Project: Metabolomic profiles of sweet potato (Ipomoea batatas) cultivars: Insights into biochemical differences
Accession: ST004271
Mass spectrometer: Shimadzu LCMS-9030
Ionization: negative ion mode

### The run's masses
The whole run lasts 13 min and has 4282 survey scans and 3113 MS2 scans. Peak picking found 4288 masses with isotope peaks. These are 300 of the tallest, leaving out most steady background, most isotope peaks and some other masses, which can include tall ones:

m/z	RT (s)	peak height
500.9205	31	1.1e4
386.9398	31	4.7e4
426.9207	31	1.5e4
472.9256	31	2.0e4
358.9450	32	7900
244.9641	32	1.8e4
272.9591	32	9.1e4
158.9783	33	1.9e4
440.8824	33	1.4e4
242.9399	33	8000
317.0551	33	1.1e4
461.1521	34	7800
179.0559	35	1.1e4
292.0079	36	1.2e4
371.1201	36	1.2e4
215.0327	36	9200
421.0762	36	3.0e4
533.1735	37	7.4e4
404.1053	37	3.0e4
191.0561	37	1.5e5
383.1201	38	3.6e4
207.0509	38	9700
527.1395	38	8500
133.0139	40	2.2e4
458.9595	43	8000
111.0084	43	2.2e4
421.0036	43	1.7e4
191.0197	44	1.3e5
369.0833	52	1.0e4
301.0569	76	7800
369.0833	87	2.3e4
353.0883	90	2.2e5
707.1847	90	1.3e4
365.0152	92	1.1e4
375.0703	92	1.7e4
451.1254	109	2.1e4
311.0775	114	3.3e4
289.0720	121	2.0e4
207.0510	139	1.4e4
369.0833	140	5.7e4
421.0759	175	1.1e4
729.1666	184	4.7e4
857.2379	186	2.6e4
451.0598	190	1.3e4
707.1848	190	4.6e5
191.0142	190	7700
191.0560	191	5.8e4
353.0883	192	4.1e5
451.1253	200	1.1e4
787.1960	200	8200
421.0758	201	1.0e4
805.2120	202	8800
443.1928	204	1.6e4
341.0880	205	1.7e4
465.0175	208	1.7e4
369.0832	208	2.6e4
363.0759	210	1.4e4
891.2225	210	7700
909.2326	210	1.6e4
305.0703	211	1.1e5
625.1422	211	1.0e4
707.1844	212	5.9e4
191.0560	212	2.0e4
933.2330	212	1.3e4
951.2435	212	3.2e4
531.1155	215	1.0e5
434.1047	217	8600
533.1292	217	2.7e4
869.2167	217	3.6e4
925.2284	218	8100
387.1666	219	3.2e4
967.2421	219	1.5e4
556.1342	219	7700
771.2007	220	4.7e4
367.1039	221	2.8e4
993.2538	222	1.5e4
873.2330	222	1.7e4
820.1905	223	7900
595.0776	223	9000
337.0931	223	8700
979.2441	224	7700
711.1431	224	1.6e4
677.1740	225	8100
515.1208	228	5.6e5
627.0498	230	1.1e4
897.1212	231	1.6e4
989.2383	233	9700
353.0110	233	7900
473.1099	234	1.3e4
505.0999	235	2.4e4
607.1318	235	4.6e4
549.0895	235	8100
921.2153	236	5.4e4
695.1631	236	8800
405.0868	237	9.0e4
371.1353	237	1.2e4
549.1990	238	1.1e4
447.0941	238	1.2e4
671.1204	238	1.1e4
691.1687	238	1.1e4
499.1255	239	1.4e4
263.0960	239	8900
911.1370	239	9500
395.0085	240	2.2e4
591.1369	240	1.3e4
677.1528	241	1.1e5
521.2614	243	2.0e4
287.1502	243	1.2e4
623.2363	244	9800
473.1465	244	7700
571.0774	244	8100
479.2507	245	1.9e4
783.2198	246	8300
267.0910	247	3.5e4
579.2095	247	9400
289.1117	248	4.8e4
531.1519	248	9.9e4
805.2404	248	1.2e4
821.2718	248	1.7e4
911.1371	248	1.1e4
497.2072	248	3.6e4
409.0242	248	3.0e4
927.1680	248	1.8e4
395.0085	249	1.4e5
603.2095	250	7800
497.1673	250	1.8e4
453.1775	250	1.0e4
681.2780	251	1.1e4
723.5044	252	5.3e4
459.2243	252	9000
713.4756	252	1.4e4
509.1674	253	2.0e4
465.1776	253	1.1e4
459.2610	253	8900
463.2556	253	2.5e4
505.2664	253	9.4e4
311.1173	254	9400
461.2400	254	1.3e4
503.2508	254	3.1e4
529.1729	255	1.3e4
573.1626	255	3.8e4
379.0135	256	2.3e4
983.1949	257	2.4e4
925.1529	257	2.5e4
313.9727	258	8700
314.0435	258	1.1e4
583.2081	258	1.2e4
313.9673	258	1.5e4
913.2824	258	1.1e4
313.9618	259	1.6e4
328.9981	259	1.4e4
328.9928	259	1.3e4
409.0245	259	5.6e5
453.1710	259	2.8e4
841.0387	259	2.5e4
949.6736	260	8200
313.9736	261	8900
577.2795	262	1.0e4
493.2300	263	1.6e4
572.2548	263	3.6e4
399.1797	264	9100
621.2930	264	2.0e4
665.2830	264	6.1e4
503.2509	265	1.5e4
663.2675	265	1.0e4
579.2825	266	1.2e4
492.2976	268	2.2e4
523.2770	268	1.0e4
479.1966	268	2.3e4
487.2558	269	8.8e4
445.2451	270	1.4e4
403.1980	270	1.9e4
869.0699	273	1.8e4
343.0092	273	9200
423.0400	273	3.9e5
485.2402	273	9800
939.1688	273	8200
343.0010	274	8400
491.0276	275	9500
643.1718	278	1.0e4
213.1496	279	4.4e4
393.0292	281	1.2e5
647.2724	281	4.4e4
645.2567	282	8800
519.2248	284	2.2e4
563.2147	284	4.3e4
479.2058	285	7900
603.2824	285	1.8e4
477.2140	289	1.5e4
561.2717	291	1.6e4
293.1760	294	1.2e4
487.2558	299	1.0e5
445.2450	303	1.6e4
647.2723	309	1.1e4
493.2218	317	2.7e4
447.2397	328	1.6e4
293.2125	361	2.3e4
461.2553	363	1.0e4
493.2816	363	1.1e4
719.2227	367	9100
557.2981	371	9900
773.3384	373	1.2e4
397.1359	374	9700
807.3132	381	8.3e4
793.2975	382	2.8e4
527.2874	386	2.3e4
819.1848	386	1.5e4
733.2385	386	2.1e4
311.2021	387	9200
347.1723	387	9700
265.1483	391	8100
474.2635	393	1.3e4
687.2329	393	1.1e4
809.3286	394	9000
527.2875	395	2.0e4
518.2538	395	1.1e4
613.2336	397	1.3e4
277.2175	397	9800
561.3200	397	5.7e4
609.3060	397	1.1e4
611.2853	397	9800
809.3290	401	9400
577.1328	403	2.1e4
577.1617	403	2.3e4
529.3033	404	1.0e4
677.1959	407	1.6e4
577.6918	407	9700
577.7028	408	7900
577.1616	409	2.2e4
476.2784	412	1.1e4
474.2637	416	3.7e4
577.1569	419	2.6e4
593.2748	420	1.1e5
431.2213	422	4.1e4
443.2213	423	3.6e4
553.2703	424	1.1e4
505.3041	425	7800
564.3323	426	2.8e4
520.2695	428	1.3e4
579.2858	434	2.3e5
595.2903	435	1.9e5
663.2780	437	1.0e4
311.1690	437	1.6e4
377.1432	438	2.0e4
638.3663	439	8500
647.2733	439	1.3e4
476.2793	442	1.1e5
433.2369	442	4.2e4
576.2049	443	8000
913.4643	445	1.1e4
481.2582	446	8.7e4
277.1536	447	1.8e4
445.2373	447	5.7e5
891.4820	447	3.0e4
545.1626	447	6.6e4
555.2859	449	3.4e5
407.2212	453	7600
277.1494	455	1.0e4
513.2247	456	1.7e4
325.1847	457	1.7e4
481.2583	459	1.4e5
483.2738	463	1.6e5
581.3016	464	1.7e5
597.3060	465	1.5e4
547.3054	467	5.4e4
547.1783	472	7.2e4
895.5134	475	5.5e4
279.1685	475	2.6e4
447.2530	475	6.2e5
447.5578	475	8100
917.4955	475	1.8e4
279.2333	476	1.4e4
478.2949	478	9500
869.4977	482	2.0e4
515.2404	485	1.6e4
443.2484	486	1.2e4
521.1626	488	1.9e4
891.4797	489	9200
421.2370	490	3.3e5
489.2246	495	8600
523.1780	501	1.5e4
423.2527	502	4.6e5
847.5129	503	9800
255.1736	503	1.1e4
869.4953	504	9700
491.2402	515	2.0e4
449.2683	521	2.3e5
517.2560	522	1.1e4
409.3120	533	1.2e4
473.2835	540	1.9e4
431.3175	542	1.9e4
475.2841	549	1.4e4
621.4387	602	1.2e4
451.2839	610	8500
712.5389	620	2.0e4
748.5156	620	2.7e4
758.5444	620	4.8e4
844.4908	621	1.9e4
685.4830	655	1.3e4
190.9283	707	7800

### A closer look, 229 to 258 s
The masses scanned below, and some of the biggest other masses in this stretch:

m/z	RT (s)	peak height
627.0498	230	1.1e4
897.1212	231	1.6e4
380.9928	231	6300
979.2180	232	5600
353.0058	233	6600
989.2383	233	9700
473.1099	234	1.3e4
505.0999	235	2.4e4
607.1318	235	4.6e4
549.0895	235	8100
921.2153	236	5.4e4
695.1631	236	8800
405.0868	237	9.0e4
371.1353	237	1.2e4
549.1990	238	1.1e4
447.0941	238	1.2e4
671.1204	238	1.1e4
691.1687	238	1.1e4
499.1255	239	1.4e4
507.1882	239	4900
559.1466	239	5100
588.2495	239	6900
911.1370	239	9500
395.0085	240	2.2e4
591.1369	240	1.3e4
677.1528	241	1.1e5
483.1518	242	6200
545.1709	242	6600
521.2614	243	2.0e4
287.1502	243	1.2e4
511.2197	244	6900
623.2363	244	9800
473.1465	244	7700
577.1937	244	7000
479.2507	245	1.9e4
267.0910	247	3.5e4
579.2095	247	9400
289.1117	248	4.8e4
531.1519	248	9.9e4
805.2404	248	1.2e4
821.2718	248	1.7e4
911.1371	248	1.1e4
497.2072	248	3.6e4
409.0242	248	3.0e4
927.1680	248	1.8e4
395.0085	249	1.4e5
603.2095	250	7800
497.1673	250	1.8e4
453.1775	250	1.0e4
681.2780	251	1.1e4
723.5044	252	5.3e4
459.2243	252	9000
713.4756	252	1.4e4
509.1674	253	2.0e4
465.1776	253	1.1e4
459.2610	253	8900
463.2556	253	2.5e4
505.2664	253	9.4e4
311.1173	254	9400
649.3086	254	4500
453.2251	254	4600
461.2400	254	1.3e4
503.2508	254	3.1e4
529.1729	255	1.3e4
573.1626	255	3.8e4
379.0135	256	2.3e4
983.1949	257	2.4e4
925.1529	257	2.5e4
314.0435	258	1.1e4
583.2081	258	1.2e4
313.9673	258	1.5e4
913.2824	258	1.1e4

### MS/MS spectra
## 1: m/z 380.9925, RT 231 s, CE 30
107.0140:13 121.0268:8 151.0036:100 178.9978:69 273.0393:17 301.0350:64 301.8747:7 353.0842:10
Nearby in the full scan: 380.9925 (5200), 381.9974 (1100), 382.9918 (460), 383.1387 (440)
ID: Ion formula C15H9O10S-; adduct and structure open. Confidence 1.00. Likely class: Flavonoids.
Annotated peaks:
- 273.0393 = C14H9O6-
- 301.0350 = C15H9O7- (loss of SO3)

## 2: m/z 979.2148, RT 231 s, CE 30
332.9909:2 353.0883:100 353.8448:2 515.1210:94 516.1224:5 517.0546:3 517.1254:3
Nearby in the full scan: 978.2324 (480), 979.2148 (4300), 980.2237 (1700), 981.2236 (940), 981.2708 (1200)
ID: Tentative composition C46H43O24-. Confidence 0.90.
Annotated peaks:
- 353.0883 = C16H17O9-
- 515.1210 = C25H23O12-

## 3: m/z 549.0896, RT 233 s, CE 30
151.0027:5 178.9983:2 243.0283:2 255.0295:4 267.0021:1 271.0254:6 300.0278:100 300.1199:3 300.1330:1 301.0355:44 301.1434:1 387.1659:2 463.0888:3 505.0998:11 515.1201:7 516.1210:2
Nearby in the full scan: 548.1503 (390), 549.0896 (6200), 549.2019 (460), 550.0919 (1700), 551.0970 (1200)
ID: Putatively Quercetin 3-O-malonylglucoside (C24H22O15, [M-H]-): O=C(O)CC(=O)OCC1OC(Oc2c(-c3ccc(O)c(O)c3)oc3cc(O)cc(O)c3c2=O)C(O)C(O)C1O No standard was run, so an isomer is possible.
Annotated peaks:
- 300.0278 = C15H8O7-•
- 301.0355 = C15H9O7-

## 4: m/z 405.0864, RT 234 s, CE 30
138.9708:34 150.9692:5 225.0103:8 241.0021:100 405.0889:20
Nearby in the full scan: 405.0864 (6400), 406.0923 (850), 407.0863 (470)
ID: C16H21O10S-; most likely C16H22O10S as [M-H]-. No structure assigned. Confidence 0.97.
Annotated peaks:
- 138.9708 = C2H3O5S-
- 241.0021 = C6H9O8S-
- 405.0889 = precursor
Candidates for C16H22O10S [M-H]-, with the chance of each:
- 0.06 C=CCc1ccc(OC2OC(COS(=O)(=O)O)C(O)C(O)C2O)c(OC)c1 (in silico)
- 0.04 CC(=O)CCc1ccc(OC2OC(COS(=O)(=O)O)C(O)C(O)C2O)cc1 (in silico)
- 0.90 something else

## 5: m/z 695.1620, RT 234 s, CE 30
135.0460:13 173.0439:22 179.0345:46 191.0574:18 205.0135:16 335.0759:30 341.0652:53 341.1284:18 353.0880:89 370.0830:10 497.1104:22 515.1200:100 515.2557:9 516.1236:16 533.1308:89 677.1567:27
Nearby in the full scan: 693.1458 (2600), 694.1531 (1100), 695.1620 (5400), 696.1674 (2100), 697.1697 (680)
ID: C34H31O16-; most likely C34H32O16 as [M-H]-. No structure assigned. Confidence 0.98. Likely class: Organooxygen compounds.
Annotated peaks:
- 135.0460 = C8H7O2-
- 179.0345 = C9H7O4-
- 335.0759 = C16H15O8-
- 341.0652 = C18H13O7-
- 353.0880 = C16H17O9-
- 497.1104 = C25H21O11-
- 515.1200 = C25H23O12-
- 533.1308 = C25H25O13-
Candidates for C34H32O16 [M-H]-, with the chance of each:
- 0.09 O=C(C=Cc1ccc(O)c(O)c1)OC1C(O)CC(O)(C(=O)O)CC1OC(=O)C1C(c2ccc(O)c(O)c2)C(C(=O)O)C1c1ccc(O)c(O)c1 (in silico)
- 0.06 O=C(C=Cc1ccc(O)c(O)c1)OC1CC(O)(C(=O)O)CC(O)C1OC(=O)C1C(c2ccc(O)c(O)c2)C(C(=O)O)C1c1ccc(O)c(O)c1 (in silico)
- 0.85 something else

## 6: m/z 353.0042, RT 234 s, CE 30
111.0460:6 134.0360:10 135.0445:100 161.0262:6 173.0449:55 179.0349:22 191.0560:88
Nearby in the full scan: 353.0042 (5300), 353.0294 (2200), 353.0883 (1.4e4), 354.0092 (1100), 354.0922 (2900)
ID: Ranked ion formulas (unconfirmed): C10H14N2O6PS2-, score 0.19. The spectrum may be mixed.

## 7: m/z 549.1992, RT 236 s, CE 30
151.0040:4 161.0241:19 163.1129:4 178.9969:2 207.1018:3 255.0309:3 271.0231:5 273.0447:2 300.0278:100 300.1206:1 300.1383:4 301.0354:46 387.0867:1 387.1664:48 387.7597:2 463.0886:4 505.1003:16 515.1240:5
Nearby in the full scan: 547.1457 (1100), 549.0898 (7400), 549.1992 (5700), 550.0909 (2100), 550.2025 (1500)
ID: C27H33O12-; most likely C27H34O12 as [M-H]-. No structure assigned. Confidence 0.96.
Annotated peaks:
- 161.0241 = C9H5O3-
- 163.1129 = C11H15O-
- 300.0278 = C15H8O7-•
- 301.0354 = C15H9O7-
- 387.1664 = C18H27O9-
- 463.0886 = C21H19O12- (loss of C6H14)
Candidates for C27H34O12 [M-H]-, with the chance of each:
- 0.30 O=C(O)CC1CCC(=O)C1CC=CCCOC1OC(COC(=O)C=Cc2ccc(O)c(O)c2)C(O)C(O)C1O
- 0.04 CC(C=CCC1C(=O)CCC1CC(=O)O)OC1OC(COC(=O)C=Cc2ccc(O)c(O)c2)C(O)C(O)C1O (in silico)
- 0.66 something else

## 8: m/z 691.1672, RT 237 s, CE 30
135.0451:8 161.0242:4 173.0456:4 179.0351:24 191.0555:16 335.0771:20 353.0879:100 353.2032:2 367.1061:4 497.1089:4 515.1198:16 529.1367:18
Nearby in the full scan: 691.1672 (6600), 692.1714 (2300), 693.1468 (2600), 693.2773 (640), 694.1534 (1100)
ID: C35H31O15-; most likely C35H32O15 as [M-H]-. No structure assigned. Confidence 0.99. Likely class: Organooxygen compounds.
Annotated peaks:
- 135.0451 = C8H7O2-
- 173.0456 = C7H9O5-
- 179.0351 = C9H7O4-
- 191.0555 = C7H11O6-
- 335.0771 = C16H15O8-
- 353.0879 = C16H17O9-
- 497.1089 = C25H21O11-
- 515.1198 = C25H23O12-
- 529.1367 = C26H25O12-
Candidates for C35H32O15 [M-H]-, with the chance of each:
- 0.21 COc1cc(C=CC(=O)OC2C(OC(=O)C=Cc3ccc(O)c(O)c3)CC(O)(C(=O)O)CC2OC(=O)C=Cc2ccc(O)c(O)c2)ccc1O
- 0.06 COC(=O)C1(O)CC(OC(=O)C=Cc2ccc(O)c(O)c2)C(OC(=O)C=Cc2ccc(O)c(O)c2)C(OC(=O)C=Cc2ccc(O)c(O)c2)C1
- 0.06 COc1cc(C=CC(=O)OC2CC(O)(C(=O)O)CC(OC(=O)C=Cc3ccc(O)c(O)c3)C2OC(=O)C=Cc2ccc(O)c(O)c2)ccc1O (in silico)
- 0.67 something else

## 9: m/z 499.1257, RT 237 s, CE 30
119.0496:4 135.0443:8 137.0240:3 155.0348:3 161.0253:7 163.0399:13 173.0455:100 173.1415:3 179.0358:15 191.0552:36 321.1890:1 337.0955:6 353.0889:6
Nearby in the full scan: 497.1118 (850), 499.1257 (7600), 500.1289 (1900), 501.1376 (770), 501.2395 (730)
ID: C25H23O11-; most likely C25H24O11 as [M-H]-. No structure assigned. Confidence 1.00.
Annotated peaks:
- 135.0443 = C8H7O2-
- 163.0399 = C9H7O3-
- 173.0455 = C7H9O5-
- 179.0358 = C9H7O4-
- 191.0552 = C7H11O6-
- 353.0889 = C16H17O9-
Candidates for C25H24O11 [M-H]-, with the chance of each:
- 0.04 O=C(C=Cc1ccc(O)c(O)c1)OC1CC(O)(C(=O)O)CC(O)C1OC(=O)C=Cc1ccc(O)cc1
- 0.04 O=C(C=Cc1cccc(O)c1)OC1CC(O)(C(=O)O)CC(O)C1OC(=O)C=Cc1ccc(O)c(O)c1
- 0.04 O=C(C=Cc1ccc(O)cc1)OC1CC(O)(C(=O)O)CC(O)C1OC(=O)C=Cc1ccc(O)c(O)c1 (in silico)
- 0.04 O=C(C=Cc1ccc(O)cc1)OC1CC(O)(C(=O)O)CC(OC(=O)C=Cc2ccc(O)c(O)c2)C1O
- 0.84 something else

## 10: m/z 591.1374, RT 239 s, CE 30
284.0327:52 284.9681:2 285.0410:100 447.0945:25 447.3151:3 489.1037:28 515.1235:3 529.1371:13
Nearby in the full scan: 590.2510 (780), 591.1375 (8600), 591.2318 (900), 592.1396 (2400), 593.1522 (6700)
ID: C27H28O15, [M-H]-: O(c1c(-c2ccc(O)cc2)oc2cc(O)cc(O)c2c1=O)C1OC(COC(=O)CC(C)(O)CC(=O)O)C(O)C(O)C1O or an isomer (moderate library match). Compound class: Saccharolipids.
Annotated peaks:
- 284.0327 = C15H8O6-•
- 285.0410 = C15H9O6-
- 447.0945 = C21H19O11-
- 489.1037 = C23H21O12-

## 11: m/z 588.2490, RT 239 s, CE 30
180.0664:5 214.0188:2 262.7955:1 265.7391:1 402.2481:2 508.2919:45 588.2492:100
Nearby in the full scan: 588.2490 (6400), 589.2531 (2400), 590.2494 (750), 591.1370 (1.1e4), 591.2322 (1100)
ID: Mass differences fit SO3 to 508.2919. Ranked ion formulas (unconfirmed): C27H44NO9P2-, score 0.33.

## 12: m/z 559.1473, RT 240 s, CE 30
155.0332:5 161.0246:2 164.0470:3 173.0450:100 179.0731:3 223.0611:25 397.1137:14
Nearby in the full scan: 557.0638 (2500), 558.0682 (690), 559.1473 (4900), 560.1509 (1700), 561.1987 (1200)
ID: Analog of 4-Caffeoyl-5-feruloylquinic acid (COc1cc(C=CC(=O)OC2CC(O)(C(=O)O)CC(O)C2OC(=O)C=Cc2ccc(O)c(O)c2)ccc1O); mass difference +30.0106, +CH2O. So [M-H]- of C27H28O13. The link is tentative.
Annotated peaks:
- 161.0246 = C9H5O3-
- 173.0450 = C7H9O5-
- 223.0611 = C11H11O5-
- 397.1137 = C18H21O10-

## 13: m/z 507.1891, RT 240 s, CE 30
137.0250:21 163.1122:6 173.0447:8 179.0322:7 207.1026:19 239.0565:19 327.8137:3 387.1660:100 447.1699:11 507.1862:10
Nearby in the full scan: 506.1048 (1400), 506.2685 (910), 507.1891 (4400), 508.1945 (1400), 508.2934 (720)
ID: Tentative composition C25H31O11-. Confidence 0.79.
Annotated peaks:
- 137.0250 = C7H5O3-
- 163.1122 = C11H15O-
- 173.0447 = C7H9O5-
- 207.1026 = C12H15O3-
- 239.0565 = C11H11O6-
- 387.1660 = C18H27O9-
- 507.1862 = precursor

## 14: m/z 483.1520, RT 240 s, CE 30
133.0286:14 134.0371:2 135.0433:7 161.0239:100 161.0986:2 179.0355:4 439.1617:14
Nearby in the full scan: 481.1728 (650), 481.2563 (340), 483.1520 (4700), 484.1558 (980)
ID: C22H27O12-; most likely C22H28O12 as [M-H]-. No structure assigned. Confidence 0.98. Likely class: Cinnamic acids and derivatives.
Annotated peaks:
- 133.0286 = C8H5O2-
- 161.0239 = C9H5O3-
- 179.0355 = C9H7O4-
- 439.1617 = C21H27O10- (loss of CO2)

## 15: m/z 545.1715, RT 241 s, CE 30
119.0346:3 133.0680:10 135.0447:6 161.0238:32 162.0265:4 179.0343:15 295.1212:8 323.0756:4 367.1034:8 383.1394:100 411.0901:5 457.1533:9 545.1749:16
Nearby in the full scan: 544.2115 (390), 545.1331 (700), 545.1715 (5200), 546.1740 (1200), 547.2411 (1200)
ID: Ranked ion formulas (unconfirmed): C25H29N4O8S-, score 0.16.

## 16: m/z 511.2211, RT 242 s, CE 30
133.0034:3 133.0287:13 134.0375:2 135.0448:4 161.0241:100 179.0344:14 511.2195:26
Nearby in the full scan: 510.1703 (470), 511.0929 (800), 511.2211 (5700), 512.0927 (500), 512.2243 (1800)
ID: C25H35O11-; most likely C25H36O11 as [M-H]-. No structure assigned. Confidence 0.99.
Annotated peaks:
- 133.0287 = C8H5O2-
- 135.0448 = C8H7O2-
- 161.0241 = C9H5O3-
- 179.0344 = C9H7O4-
- 511.2195 = precursor

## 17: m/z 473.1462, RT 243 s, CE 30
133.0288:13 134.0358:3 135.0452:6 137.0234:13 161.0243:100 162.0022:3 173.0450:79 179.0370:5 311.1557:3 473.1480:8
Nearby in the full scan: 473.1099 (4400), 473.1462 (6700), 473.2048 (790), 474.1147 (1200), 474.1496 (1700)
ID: C24H25O10-; most likely C24H26O10 as [M-H]-. No structure assigned. Confidence 0.99.
Annotated peaks:
- 133.0288 = C8H5O2-
- 135.0452 = C8H7O2-
- 137.0234 = C7H5O3-
- 161.0243 = C9H5O3-
- 173.0450 = C7H9O5-
- 473.1480 = precursor

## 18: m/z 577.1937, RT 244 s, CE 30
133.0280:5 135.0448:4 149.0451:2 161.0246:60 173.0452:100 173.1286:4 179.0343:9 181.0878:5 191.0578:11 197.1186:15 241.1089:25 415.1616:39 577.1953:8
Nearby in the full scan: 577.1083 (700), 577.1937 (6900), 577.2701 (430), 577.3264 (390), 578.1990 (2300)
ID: Tentative composition C28H33O13-. Confidence 0.84.
Annotated peaks:
- 161.0246 = C9H5O3-
- 173.0452 = C7H9O5-
- 179.0343 = C9H7O4-
- 181.0878 = C10H13O3-
- 197.1186 = C11H17O3-
- 241.1089 = C12H17O5-
- 415.1616 = C19H27O10-
- 577.1953 = precursor

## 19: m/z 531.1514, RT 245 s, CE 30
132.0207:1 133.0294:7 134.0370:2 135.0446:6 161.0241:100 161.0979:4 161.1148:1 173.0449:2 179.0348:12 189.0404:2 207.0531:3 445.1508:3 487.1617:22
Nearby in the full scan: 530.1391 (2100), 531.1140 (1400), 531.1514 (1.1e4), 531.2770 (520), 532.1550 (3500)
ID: C26H27O12-; most likely C26H28O12 as [M-H]-. No structure assigned. Confidence 0.99. Likely class: Cinnamic acids and derivatives.
Annotated peaks:
- 133.0294 = C8H5O2-
- 135.0446 = C8H7O2-
- 161.0241 = C9H5O3-
- 179.0348 = C9H7O4-
- 487.1617 = C25H27O10- (loss of CO2)

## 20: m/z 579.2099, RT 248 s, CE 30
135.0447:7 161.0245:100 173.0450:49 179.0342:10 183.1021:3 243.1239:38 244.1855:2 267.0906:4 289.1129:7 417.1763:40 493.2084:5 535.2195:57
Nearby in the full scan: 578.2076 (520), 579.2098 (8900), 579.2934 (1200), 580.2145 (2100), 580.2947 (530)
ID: C28H35O13-; most likely C28H36O13 as [M-H]-. No structure assigned. Confidence 0.97.
Annotated peaks:
- 135.0447 = C8H7O2-
- 161.0245 = C9H5O3-
- 173.0450 = C7H9O5-
- 179.0342 = C9H7O4-
- 243.1239 = C12H19O5-
- 289.1129 = C9H21O10-
- 417.1763 = C19H29O10-
- 493.2084 = C25H33O10- (loss of C3H2O3)
- 535.2195 = C27H35O11- (loss of CO2)

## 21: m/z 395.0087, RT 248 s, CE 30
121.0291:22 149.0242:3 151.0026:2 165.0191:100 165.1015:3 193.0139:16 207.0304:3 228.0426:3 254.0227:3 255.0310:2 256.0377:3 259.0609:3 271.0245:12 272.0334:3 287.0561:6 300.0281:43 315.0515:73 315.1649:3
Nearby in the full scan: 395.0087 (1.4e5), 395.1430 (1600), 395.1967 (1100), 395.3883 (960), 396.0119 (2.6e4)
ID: C16H11O10S-; most likely C16H12O10S as [M-H]-. No structure assigned. Confidence 0.99. Likely class: Flavonoids.
Annotated peaks:
- 121.0291 = C7H5O2-
- 165.0191 = C8H5O4-
- 193.0139 = C9H5O5-
- 287.0561 = C15H11O6-
- 300.0281 = C15H8O7-•
- 315.0515 = C16H11O7- (loss of SO3)
Candidates for C16H12O10S [M-H]-, with the chance of each:
- 0.07 Rhamnetin 3-O-sulfate, COc1cc(O)c2c(=O)c(OS(=O)(=O)O)c(-c3ccc(O)c(O)c3)oc2c1
- 0.07 COc1cc(O)c2c(=O)c(O)c(-c3ccc(O)c(OS(=O)(=O)O)c3)oc2c1 (in silico)
- 0.86 something else

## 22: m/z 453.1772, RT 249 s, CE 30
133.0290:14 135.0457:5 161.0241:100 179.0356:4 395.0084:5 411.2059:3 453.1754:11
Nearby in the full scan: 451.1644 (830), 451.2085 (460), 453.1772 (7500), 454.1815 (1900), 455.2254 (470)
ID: C22H29O10-; most likely C22H30O10 as [M-H]-. No structure assigned. Confidence 0.94.
Annotated peaks:
- 133.0290 = C8H5O2-
- 135.0457 = C8H7O2-
- 161.0241 = C9H5O3-
- 453.1754 = precursor

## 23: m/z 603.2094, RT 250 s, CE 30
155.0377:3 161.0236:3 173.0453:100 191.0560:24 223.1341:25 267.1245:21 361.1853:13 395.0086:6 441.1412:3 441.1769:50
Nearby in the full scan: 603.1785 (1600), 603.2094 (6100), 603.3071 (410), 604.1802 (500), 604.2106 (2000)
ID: Formula only (level 4): C30H36O13, [M-H]-.
Annotated peaks:
- 173.0453 = C7H9O5-
- 191.0560 = C7H11O6-
- 223.1341 = C13H19O3-
- 267.1245 = C14H19O5-
- 441.1769 = C21H29O10-

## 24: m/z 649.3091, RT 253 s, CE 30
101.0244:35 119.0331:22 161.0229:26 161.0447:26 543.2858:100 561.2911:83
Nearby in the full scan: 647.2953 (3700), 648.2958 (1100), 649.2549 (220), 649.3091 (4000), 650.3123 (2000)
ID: Ion formula C30H49O15-; adduct and structure open.

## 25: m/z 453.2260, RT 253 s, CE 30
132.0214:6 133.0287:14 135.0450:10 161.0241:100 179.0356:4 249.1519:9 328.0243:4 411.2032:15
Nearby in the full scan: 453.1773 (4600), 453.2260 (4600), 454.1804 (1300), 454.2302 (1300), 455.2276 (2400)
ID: Ranked ion formulas (unconfirmed): C22H33N2O8-, score 0.17.

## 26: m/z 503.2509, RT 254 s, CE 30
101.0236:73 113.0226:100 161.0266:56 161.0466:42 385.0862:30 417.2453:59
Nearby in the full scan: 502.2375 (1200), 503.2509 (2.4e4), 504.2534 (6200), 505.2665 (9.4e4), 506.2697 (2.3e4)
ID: Tentative composition C24H39O11-. A better scan would help confirm this. Much of the strong signal is not assigned to this ion.

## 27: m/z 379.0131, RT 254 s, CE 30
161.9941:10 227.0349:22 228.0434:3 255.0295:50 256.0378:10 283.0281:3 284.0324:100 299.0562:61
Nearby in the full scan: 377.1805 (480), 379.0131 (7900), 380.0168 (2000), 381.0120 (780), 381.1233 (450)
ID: C16H11O9S-; most likely C16H12O9S as [M-H]-. No structure assigned. Confidence 0.99. Likely class: Flavonoids.
Annotated peaks:
- 227.0349 = C13H7O4-
- 284.0324 = C15H8O6-•
- 299.0562 = C16H11O6- (loss of SO3)
Candidates for C16H12O9S [M-H]-, with the chance of each:
- 0.13 COc1c(-c2ccc(O)cc2)oc2cc(OS(=O)(=O)O)cc(O)c2c1=O (in silico)
- 0.87 something else

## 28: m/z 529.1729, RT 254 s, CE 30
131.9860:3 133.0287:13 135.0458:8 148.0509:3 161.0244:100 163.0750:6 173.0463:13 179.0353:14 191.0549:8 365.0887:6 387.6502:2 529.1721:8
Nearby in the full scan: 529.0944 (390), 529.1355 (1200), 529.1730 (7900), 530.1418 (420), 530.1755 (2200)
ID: C27H29O11-; most likely C27H30O11 as [M-H]-. No structure assigned. Confidence 0.99. Likely class: Organooxygen compounds.
Annotated peaks:
- 133.0287 = C8H5O2-
- 135.0458 = C8H7O2-
- 161.0244 = C9H5O3-
- 173.0463 = C7H9O5-
- 179.0353 = C9H7O4-
- 365.0887 = C17H17O9-
- 529.1721 = precursor

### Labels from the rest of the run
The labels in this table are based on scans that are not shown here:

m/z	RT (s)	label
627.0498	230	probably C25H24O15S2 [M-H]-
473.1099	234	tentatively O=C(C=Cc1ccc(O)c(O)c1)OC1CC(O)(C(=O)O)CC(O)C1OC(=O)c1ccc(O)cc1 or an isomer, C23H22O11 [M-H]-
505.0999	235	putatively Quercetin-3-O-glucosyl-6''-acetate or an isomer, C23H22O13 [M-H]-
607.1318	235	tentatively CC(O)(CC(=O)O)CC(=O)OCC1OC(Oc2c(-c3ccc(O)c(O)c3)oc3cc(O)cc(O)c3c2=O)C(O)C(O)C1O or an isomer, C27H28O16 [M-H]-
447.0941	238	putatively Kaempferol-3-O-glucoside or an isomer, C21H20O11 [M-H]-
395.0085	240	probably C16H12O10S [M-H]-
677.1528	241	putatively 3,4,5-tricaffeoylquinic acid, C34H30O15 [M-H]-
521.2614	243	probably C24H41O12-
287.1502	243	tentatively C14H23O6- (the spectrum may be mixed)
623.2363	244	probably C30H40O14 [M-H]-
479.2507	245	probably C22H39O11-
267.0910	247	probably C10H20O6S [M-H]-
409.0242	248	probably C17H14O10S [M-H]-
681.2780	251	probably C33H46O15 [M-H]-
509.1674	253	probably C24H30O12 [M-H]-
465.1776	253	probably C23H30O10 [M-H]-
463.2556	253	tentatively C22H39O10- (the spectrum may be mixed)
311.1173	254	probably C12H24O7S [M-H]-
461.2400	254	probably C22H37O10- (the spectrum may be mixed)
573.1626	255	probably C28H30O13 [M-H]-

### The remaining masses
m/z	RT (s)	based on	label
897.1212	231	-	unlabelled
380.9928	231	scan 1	C15H9O10S-
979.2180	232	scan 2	tentatively C46H43O24-
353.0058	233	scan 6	unlabelled
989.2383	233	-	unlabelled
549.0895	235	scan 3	putatively Quercetin 3-O-malonylglucoside or an isomer, C24H22O15 [M-H]-
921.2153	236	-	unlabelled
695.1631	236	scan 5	probably C34H32O16 [M-H]-
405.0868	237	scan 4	probably C16H22O10S [M-H]-
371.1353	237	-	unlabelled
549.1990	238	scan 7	probably C27H34O12 [M-H]-
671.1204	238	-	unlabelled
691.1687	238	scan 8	probably C35H32O15 [M-H]-
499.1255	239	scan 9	probably C25H24O11 [M-H]-
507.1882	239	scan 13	tentatively C25H31O11-
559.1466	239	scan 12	probably C27H28O13 [M-H]-
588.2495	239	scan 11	unlabelled
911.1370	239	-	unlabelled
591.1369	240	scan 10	tentatively CC(O)(CC(=O)O)CC(=O)OCC1OC(Oc2c(-c3ccc(O)cc3)oc3cc(O)cc(O)c3c2=O)C(O)C(O)C1O or an isomer, C27H28O15 [M-H]-
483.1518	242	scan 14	probably C22H28O12 [M-H]-
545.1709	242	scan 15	unlabelled
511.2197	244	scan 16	probably C25H36O11 [M-H]-
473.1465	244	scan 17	probably C24H26O10 [M-H]-
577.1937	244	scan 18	tentatively C28H33O13-
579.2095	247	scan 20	probably C28H36O13 [M-H]-
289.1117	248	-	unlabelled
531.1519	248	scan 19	probably C26H28O12 [M-H]-
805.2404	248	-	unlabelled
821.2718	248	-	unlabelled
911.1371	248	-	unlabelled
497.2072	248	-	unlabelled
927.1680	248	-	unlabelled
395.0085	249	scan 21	probably C16H12O10S [M-H]-
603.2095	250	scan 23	probably C30H36O13 [M-H]-
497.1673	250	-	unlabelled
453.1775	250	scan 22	probably C22H30O10 [M-H]-
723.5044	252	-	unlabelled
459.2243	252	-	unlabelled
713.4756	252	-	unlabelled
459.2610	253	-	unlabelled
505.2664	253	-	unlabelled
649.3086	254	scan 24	probably C30H49O15-
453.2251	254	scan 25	unlabelled
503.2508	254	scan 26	tentatively C24H39O11- (the spectrum may be mixed)
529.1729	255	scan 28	probably C27H30O11 [M-H]-
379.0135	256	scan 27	probably C16H12O9S [M-H]-
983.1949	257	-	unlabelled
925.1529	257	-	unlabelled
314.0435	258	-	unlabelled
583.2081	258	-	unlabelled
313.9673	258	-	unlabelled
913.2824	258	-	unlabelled